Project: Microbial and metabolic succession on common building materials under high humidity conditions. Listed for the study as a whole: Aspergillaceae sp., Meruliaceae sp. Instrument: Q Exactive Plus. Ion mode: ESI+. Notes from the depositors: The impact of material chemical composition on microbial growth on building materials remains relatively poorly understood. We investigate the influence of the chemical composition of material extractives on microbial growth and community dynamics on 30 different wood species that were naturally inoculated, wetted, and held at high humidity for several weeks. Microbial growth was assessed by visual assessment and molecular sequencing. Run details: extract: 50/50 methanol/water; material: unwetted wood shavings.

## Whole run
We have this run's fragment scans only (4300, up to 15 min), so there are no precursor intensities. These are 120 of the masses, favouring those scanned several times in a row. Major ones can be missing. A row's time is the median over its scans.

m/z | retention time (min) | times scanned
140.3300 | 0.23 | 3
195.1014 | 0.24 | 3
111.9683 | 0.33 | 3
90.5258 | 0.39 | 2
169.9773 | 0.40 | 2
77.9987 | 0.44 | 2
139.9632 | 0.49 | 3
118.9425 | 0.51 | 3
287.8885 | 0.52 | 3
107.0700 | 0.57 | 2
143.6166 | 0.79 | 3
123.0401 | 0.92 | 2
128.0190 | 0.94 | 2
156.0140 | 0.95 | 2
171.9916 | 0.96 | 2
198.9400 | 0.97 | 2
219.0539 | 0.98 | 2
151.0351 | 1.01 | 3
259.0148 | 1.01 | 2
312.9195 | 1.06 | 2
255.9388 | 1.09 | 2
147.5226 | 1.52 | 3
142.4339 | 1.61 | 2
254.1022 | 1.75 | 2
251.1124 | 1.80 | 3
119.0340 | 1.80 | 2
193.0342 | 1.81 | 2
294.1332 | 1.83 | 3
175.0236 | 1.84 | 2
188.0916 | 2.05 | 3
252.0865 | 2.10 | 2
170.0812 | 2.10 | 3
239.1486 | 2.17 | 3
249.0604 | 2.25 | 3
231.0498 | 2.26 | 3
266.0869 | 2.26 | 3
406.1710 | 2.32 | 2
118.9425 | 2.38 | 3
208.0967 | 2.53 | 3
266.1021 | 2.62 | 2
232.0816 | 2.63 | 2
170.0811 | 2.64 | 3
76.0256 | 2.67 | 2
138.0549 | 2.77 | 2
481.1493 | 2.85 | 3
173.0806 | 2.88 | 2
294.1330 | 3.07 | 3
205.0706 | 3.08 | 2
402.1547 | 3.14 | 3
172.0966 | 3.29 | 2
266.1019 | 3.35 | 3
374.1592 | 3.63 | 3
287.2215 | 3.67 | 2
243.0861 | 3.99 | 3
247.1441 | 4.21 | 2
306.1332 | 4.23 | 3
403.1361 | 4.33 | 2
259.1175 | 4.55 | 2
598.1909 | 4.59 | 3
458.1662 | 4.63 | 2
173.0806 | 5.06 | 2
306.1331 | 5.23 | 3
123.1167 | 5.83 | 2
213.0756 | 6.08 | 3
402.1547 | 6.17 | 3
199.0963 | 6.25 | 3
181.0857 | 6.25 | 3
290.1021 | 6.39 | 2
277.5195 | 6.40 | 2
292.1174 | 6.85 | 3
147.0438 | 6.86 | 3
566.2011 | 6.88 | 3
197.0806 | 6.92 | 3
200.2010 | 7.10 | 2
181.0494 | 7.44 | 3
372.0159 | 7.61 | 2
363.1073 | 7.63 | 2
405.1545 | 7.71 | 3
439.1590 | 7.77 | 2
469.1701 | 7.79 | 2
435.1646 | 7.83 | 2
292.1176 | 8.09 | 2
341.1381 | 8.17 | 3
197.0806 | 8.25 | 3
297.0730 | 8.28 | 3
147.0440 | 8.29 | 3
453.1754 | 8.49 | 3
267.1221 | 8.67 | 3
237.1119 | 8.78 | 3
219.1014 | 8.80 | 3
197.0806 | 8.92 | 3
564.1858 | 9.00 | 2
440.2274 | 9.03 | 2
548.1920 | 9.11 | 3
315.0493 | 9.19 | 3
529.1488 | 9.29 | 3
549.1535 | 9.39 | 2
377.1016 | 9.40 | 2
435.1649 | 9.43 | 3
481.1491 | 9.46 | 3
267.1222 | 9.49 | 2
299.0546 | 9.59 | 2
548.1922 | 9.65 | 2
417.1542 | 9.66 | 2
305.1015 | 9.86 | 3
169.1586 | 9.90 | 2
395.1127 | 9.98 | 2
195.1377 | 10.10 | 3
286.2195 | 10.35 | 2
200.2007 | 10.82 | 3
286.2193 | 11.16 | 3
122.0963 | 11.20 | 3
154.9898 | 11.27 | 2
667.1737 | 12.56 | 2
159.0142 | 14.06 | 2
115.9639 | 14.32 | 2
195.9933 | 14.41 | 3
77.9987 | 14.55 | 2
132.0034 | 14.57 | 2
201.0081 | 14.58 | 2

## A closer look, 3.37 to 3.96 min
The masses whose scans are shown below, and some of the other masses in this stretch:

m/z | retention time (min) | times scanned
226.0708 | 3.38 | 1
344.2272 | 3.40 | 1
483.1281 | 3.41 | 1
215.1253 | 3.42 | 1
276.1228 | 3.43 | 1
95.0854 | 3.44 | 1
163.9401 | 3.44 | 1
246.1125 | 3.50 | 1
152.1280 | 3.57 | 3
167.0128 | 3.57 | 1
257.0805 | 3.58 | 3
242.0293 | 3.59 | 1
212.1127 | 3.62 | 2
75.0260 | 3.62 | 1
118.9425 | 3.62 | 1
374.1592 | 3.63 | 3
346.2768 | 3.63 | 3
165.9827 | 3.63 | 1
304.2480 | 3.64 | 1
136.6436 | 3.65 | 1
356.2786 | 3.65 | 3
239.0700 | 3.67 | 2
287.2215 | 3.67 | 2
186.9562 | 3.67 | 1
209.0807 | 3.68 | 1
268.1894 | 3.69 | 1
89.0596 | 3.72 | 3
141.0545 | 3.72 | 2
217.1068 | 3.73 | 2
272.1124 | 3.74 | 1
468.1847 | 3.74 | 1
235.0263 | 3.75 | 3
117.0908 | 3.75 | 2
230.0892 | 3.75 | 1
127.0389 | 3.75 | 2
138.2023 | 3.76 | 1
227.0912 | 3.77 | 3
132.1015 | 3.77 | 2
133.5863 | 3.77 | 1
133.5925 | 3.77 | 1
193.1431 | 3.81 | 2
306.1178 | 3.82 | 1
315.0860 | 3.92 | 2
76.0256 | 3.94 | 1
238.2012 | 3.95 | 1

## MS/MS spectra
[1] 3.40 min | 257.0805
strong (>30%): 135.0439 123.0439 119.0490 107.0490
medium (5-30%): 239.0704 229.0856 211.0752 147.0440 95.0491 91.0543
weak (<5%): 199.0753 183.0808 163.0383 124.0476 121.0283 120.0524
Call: Ion C15H13O4+, likely [M+H]+ of C15H12O4; structure open.
Peak assignments: 91.0543: C7H7+ | 95.0491: C6H7O+ | 107.0490: C7H7O+ | 119.0490: C8H7O+ | 123.0439: C7H7O2+ | 135.0439: C8H7O2+ | 147.0440: C9H7O2+ | 211.0752: C14H11O2+ loss of CH2O2 | 229.0856: C14H13O3+ loss of CO | 239.0704: C15H11O3+ loss of H2O

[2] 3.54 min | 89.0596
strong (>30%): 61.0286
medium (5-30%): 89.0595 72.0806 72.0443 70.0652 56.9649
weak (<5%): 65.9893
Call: Ion formula C4H9O2+; adduct and structure open. Possibly formed in the source.
Peak assignments: 61.0286: C2H5O2+ loss of C2H4 | 89.0595: precursor

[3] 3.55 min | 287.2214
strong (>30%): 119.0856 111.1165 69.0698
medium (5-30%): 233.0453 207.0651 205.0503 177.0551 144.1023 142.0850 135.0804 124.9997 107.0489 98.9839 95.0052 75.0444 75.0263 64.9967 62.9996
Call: Best structure, with high confidence: 2,2,4-Trimethyl-1,3-pentadienol diisobutyrate, CC(C)C(=O)OCC(C)(C)C(OC(=O)C(C)C)C(C)C (C16H30O4, [M+H]+). Likely class: Carboxylic acids and derivatives.
Peak assignments: 69.0698: C5H9+ | 75.0444: C3H7O2+ | 107.0489: C7H7O+ | 111.1165: C8H15+ | 119.0856: C9H11+ | 135.0804: C9H11O+
Chance of each structure for C16H30O4 [M+H]+: 0.91 2,2,4-Trimethyl-1,3-pentadienol diisobutyrate, CC(C)C(=O)OCC(C)(C)C(OC(=O)C(C)C)C(C)C | 0.09 none of these

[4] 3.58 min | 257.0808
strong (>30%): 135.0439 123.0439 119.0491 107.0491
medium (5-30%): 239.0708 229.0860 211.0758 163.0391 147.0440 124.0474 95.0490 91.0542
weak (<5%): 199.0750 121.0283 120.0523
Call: Ion C15H13O4+, likely [M+H]+ of C15H12O4; structure open.
Peak assignments: 91.0542: C7H7+ | 95.0490: C6H7O+ | 107.0491: C7H7O+ | 119.0491: C8H7O+ | 123.0439: C7H7O2+ | 135.0439: C8H7O2+ | 147.0440: C9H7O2+ | 163.0391: C9H7O3+ loss of C6H6O | 211.0758: C14H11O2+ loss of CH2O2 | 229.0860: C14H13O3+ loss of CO | 239.0708: C15H11O3+ loss of H2O

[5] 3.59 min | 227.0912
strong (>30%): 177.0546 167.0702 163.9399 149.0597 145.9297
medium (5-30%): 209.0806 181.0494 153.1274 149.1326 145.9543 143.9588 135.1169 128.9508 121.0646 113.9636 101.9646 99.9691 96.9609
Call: Ion C11H15O5+, likely [M+H]+ of C11H14O5; structure open. Much of the strong signal is not assigned to this ion.

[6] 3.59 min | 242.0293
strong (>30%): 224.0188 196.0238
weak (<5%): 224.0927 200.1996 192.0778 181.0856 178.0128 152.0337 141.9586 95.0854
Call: Ion C9H8NO7+, likely [M+H]+ of C9H7NO7; structure open.
Peak assignments: 196.0238: C8H6NO5+ loss of CH2O2 | 224.0188: C9H6NO6+ loss of H2O

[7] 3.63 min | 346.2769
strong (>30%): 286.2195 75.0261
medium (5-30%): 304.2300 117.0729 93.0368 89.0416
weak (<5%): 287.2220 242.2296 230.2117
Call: Losses from the precursor: C3H6 to 304.2300. Formula candidates: C19H40NO2S+ 0.26. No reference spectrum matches.

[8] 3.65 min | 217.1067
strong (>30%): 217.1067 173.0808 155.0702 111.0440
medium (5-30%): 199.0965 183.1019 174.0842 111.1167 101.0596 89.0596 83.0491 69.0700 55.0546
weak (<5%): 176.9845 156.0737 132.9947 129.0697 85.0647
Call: Ion formula C10H17O5+; adduct and structure open.
Peak assignments: 55.0546: C4H7+ | 69.0700: C5H9+ | 83.0491: C5H7O+ | 89.0596: C4H9O2+ | 101.0596: C5H9O2+ | 111.0440: C6H7O2+ | 111.1167: C8H15+ | 155.0702: C8H11O3+ loss of C2H6O2 | 173.0808: C8H13O4+ loss of C2H4O | 199.0965: C10H15O4+ loss of H2O | 217.1067: precursor

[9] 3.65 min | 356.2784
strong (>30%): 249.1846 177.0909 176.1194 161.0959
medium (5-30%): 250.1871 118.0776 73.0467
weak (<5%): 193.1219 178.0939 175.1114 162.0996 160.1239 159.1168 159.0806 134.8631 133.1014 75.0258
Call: Tentatively 1,4-bis(2-tert-butylperoxypropan-2-yl)benzene, CC(C)(C)OOC(C)(C)c1ccc(C(C)(C)OOC(C)(C)C)cc1 (C20H34O4, [M+NH4]+).
Peak assignments: 118.0776: C9H10+• | 161.0959: C11H13O+ | 176.1194: C12H16O+• | 177.0909: C11H13O2+
Chance of each structure for C20H34O4 [M+NH4]+: 0.57 1,4-bis(2-tert-butylperoxypropan-2-yl)benzene, CC(C)(C)OOC(C)(C)c1ccc(C(C)(C)OOC(C)(C)C)cc1 | 0.43 none of these

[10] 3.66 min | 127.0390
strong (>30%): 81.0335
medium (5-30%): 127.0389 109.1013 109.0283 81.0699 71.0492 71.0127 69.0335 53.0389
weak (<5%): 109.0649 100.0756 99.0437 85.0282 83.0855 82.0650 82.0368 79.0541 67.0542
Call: Ion formula C6H7O3+; adduct and structure open.
Peak assignments: 53.0389: C4H5+ loss of C2H2O3 | 69.0335: C4H5O+ loss of C2H2O2 | 71.0127: C3H3O2+ loss of C3H4O | 71.0492: C4H7O+ loss of C2O2 | 81.0335: C5H5O+ loss of CH2O2 | 85.0282: C4H5O2+ loss of C2H2O | 99.0437: C5H7O2+ loss of CO | 109.0283: C6H5O2+ loss of H2O | 127.0389: precursor

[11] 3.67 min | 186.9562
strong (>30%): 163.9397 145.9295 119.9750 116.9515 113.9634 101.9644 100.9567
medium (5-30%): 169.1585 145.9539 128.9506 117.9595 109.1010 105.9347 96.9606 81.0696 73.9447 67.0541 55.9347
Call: Likely inorganic or metal-containing ion.

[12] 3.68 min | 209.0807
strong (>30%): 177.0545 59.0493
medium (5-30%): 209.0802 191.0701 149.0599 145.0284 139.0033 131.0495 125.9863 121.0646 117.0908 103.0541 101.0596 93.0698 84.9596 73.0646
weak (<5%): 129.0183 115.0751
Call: Ion formula C11H13O4+; adduct and structure open.
Peak assignments: 59.0493: C3H7O+ | 73.0646: C4H9O+ | 93.0698: C7H9+ | 101.0596: C5H9O2+ | 103.0541: C8H7+ | 121.0646: C8H9O+ loss of C3H4O3 | 131.0495: C9H7O+ loss of C2H6O3 | 145.0284: C9H5O2+ | 149.0599: C9H9O2+ loss of C2H4O2 | 177.0545: C10H9O3+ loss of CH4O | 191.0701: C11H11O3+ loss of H2O | 209.0802: precursor

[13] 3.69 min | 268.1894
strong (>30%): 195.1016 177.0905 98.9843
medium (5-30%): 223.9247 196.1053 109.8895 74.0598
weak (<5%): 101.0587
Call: Ion formula C15H26NO3+; adduct and structure open.
Peak assignments: 101.0587: C5H9O2+ | 195.1016: C11H15O3+ loss of C4H11N

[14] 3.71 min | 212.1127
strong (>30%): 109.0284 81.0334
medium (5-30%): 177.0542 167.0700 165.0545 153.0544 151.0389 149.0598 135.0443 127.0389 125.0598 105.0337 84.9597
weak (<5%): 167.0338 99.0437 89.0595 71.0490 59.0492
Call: Likely Quebrachitol, COC1C(O)C(O)C(O)C(O)C1O or a close isomer (C7H14O6, [M+NH4]+).
Peak assignments: 59.0492: C3H7O+ | 71.0490: C4H7O+ | 81.0334: C5H5O+ | 99.0437: C5H7O2+ | 105.0337: C7H5O+ | 109.0284: C6H5O2+ | 127.0389: C6H7O3+
Chance of each structure for C7H14O6 [M+NH4]+: 0.37 Quebrachitol, COC1C(O)C(O)C(O)C(O)C1O | 0.06 5-(hydroperoxymethyl)cyclohexane-1,2,3,5-tetrol, OOCC1(O)CC(O)C(O)C(O)C1 | 0.57 none of these

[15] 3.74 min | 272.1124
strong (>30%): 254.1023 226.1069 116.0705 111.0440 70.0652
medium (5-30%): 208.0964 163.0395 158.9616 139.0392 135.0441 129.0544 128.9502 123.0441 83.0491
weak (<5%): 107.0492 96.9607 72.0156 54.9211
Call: Ion C12H18NO6+, likely [M+H]+ of C12H17NO6; structure open. Likely class: Carboxylic acids and derivatives.
Peak assignments: 70.0652: C4H8N+ | 83.0491: C5H7O+ | 107.0492: C7H7O+ | 111.0440: C6H7O2+ | 116.0705: C5H10NO2+ | 123.0441: C7H7O2+ | 129.0544: C6H9O3+ | 135.0441: C8H7O2+ | 139.0392: C7H7O3+ | 163.0395: C9H7O3+ | 208.0964: C11H14NO3+ loss of CH2O2 + H2O | 226.1069: C11H16NO4+ loss of CH2O2 | 254.1023: C12H16NO5+ loss of H2O
Chance of each structure for C12H17NO6 [M+H]+: 0.13 O=C(O)C1CCCN1C(=O)C1=CC(O)C(O)C(O)C1 (in silico) | 0.08 O=C(O)CCC(=O)CCC(=O)N1CCCC1C(=O)O (in silico) | 0.79 none of these

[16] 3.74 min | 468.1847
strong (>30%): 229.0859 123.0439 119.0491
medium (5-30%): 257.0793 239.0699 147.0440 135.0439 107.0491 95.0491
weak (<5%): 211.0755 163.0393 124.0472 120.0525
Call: Ion C22H30NO10+, likely [M+NH4]+ of C22H26O10; structure open.
Peak assignments: 95.0491: C6H7O+ | 107.0491: C7H7O+ | 119.0491: C8H7O+ | 123.0439: C7H7O2+ | 135.0439: C8H7O2+ | 147.0440: C9H7O2+ | 229.0859: C14H13O3+ | 239.0699: C15H11O3+

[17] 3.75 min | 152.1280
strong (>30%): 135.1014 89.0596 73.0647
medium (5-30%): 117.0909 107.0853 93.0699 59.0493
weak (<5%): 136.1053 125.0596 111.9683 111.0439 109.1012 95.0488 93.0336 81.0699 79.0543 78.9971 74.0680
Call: Tentatively 2-(2-Ethoxyethoxy)ethanol, CCOCCOCCO (C6H14O3, [M+NH4]+). Likely class: Organooxygen compounds.
Peak assignments: 59.0493: C3H7O+ | 73.0647: C4H9O+ | 89.0596: C4H9O2+ | 117.0909: C6H13O2+ loss of H2O + NH3 | 135.1014: C6H15O3+ loss of NH3
Chance of each structure for C6H14O3 [M+NH4]+: 0.54 2-(2-Ethoxyethoxy)ethanol, CCOCCOCCO | 0.46 none of these

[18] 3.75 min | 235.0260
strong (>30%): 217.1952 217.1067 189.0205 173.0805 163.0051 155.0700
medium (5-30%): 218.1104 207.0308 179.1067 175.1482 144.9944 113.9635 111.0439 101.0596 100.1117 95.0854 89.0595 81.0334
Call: Losses from the precursor: CO to 207.0308, CH2O2 to 189.0205, SO3 to 155.0700. By mass alone: 155.0700 C8H11O3+, 111.0439 C6H7O2+, 101.0596 C5H9O2+, 95.0854 C7H11+, 89.0595 C4H9O2+, 81.0334 C5H5O+. Formula: undetermined. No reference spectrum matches.

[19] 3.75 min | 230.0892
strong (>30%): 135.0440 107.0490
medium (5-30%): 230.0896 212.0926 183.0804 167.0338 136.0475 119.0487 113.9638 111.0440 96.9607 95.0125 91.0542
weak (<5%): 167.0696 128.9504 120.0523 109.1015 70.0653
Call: By mass alone: 111.0440 C6H7O2+, 107.0490 C7H7O+, 95.0125 C5H3O2+, 91.0542 C7H7+. Formula: undetermined. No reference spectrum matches.

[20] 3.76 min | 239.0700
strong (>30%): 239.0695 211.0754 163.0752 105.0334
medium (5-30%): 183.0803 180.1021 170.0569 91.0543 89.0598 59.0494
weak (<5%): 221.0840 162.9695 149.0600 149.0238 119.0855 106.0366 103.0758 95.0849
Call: Ion formula C15H11O3+; adduct and structure open.
Peak assignments: 91.0543: C7H7+ | 105.0334: C7H5O+ | 183.0803: C13H11O+ loss of C2O2 | 211.0754: C14H11O2+ loss of CO | 239.0695: precursor

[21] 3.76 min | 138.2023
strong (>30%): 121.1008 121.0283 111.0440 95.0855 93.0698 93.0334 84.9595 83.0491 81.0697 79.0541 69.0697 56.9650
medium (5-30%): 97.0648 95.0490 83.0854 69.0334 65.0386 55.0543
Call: Formula: undetermined. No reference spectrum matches.

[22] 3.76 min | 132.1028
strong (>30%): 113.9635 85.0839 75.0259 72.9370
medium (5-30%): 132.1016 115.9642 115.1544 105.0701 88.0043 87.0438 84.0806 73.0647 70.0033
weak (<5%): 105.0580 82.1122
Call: Losses from the precursor: C2H7N to 87.0438. By mass alone: 87.0438 C4H7O2+, 84.0806 C5H10N+, 73.0647 C4H9O+. Formula: undetermined. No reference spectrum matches.

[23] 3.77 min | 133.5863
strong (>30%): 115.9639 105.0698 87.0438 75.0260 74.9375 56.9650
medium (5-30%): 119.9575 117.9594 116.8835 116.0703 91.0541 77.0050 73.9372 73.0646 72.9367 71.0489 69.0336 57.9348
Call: Formula: undetermined. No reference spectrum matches.

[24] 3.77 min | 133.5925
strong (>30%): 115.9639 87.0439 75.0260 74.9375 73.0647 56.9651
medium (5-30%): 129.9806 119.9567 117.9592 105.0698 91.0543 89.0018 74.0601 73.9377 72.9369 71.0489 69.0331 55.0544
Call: Formula: undetermined. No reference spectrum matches.

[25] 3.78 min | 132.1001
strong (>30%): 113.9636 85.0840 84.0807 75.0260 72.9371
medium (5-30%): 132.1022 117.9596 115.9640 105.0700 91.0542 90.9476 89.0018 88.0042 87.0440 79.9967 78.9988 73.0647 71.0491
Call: By mass alone: 87.0440 C4H7O2+, 84.0807 C5H10N+, 73.0647 C4H9O+, 71.0491 C4H7O+. Formula: undetermined. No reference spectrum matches.

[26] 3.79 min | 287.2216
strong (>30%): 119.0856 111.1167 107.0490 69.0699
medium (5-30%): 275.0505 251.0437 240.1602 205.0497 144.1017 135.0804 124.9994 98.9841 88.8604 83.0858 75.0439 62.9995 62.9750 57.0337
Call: Best structure, with high confidence: 2,2,4-Trimethyl-1,3-pentadienol diisobutyrate, CC(C)C(=O)OCC(C)(C)C(OC(=O)C(C)C)C(C)C (C16H30O4, [M+H]+). Likely class: Carboxylic acids and derivatives.
Peak assignments: 57.0337: C3H5O+ | 69.0699: C5H9+ | 75.0439: C3H7O2+ | 83.0858: C6H11+ | 107.0490: C7H7O+ | 111.1167: C8H15+ | 119.0856: C9H11+ | 135.0804: C9H11O+
Chance of each structure for C16H30O4 [M+H]+: 0.92 2,2,4-Trimethyl-1,3-pentadienol diisobutyrate, CC(C)C(=O)OCC(C)(C)C(OC(=O)C(C)C)C(C)C | 0.08 none of these

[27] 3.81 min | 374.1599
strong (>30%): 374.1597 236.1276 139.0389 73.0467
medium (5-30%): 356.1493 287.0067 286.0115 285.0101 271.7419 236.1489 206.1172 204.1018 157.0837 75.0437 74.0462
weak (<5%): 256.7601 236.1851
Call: Ion C20H24NO6+, likely [M+H]+ of C20H23NO6; structure open.
Peak assignments: 75.0437: C3H7O2+ | 139.0389: C7H7O3+ | 204.1018: C12H14NO2+ | 206.1172: C12H16NO2+ | 236.1276: C13H18NO3+ | 356.1493: C20H22NO5+ loss of H2O | 374.1597: precursor

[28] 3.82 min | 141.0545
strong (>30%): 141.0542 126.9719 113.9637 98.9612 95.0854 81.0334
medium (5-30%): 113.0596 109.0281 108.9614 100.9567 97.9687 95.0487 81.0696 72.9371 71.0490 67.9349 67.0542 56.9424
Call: Ion C7H9O3+, likely [M+H]+ of C7H8O3; structure open. Much of the strong signal is not assigned to this ion.

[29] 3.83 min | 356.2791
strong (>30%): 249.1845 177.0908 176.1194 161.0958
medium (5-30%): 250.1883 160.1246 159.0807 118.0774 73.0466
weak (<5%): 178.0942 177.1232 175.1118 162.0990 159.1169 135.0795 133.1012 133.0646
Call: Tentative composition C20H38NO4+.
Peak assignments: 118.0774: C9H10+• | 159.0807: C11H11O+ | 160.1246: C12H16+• | 161.0958: C11H13O+ | 176.1194: C12H16O+• | 177.0908: C11H13O2+

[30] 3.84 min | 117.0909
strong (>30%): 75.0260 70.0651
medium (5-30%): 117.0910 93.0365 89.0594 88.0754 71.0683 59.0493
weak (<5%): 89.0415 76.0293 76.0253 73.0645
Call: By mass alone: 89.0594 C4H9O2+, 88.0754 C4H10NO+, 70.0651 C4H8N+, 59.0493 C3H7O+. Formula: undetermined. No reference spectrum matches.

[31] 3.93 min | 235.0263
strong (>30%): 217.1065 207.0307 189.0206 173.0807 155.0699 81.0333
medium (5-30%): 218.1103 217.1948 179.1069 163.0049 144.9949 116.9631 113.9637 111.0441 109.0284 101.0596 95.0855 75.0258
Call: Losses from the precursor: CO to 207.0307, CH2O2 to 189.0206, SO3 to 155.0699. By mass alone: 155.0699 C8H11O3+, 111.0441 C6H7O2+, 109.0284 C6H5O2+, 101.0596 C5H9O2+, 95.0855 C7H11+, 81.0333 C5H5O+. Formula: undetermined. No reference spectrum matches.

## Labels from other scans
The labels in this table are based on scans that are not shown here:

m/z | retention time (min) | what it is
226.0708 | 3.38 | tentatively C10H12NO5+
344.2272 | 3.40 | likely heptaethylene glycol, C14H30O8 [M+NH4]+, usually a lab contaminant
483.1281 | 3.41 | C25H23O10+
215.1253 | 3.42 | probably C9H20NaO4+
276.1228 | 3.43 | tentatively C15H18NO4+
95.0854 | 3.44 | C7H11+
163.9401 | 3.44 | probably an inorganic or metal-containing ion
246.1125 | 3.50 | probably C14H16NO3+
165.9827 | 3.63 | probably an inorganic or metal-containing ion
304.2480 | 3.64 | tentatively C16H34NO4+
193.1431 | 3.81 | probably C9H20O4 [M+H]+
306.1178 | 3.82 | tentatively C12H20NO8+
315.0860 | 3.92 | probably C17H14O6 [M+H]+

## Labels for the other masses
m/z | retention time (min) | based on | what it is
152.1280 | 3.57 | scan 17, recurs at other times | tentatively 2-(2-Ethoxyethoxy)ethanol, C6H14O3 [M+NH4]+, usually a lab contaminant (perhaps background, or a peak's tail)
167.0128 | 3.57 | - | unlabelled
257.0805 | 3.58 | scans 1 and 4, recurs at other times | probably C15H12O4 [M+H]+ (perhaps background, or a peak's tail)
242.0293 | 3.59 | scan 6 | probably C9H7NO7 [M+H]+
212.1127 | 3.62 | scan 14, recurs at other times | likely Quebrachitol or an isomer, C7H14O6 [M+NH4]+ (perhaps background, or a peak's tail)
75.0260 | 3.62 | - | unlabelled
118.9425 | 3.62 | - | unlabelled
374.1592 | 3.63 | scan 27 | probably C20H23NO6 [M+H]+
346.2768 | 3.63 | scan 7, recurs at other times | unlabelled (perhaps background, or a peak's tail)
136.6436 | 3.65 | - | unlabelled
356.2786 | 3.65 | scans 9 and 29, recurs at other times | tentatively 1,4-bis(2-tert-butylperoxypropan-2-yl)benzene, C20H34O4 [M+NH4]+, usually a lab contaminant (perhaps background, or a peak's tail)
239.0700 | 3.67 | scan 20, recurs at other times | C15H11O3+ (perhaps background, or a peak's tail)
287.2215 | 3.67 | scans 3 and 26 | 2,2,4-Trimethyl-1,3-pentadienol diisobutyrate, C16H30O4 [M+H]+, usually a lab contaminant
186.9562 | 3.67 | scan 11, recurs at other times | probably an inorganic or metal-containing ion (perhaps background, or a peak's tail)
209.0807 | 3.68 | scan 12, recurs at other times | C11H13O4+ (perhaps background, or a peak's tail)
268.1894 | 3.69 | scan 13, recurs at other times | C15H26NO3+ (perhaps background, or a peak's tail)
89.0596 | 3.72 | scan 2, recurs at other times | C4H9O2+ (perhaps background, or a peak's tail)
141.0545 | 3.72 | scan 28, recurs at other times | probably C7H8O3 [M+H]+ (the spectrum may be mixed) (perhaps background, or a peak's tail)
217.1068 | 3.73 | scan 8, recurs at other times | C10H17O5+ (perhaps background, or a peak's tail)
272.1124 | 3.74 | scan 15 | probably C12H17NO6 [M+H]+
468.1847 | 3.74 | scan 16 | probably C22H26O10 [M+NH4]+
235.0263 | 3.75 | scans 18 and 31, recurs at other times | unlabelled (perhaps background, or a peak's tail)
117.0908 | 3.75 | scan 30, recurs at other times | unlabelled (perhaps background, or a peak's tail)
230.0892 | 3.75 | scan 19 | unlabelled
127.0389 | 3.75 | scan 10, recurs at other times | C6H7O3+ (perhaps background, or a peak's tail)
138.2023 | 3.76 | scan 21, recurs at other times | unlabelled (perhaps background, or a peak's tail)
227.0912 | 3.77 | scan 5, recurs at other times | probably C11H14O5 [M+H]+ (the spectrum may be mixed) (perhaps background, or a peak's tail)
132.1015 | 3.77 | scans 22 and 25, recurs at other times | unlabelled (perhaps background, or a peak's tail)
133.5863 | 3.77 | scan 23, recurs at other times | unlabelled (perhaps background, or a peak's tail)
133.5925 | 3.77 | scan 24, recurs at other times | unlabelled (perhaps background, or a peak's tail)
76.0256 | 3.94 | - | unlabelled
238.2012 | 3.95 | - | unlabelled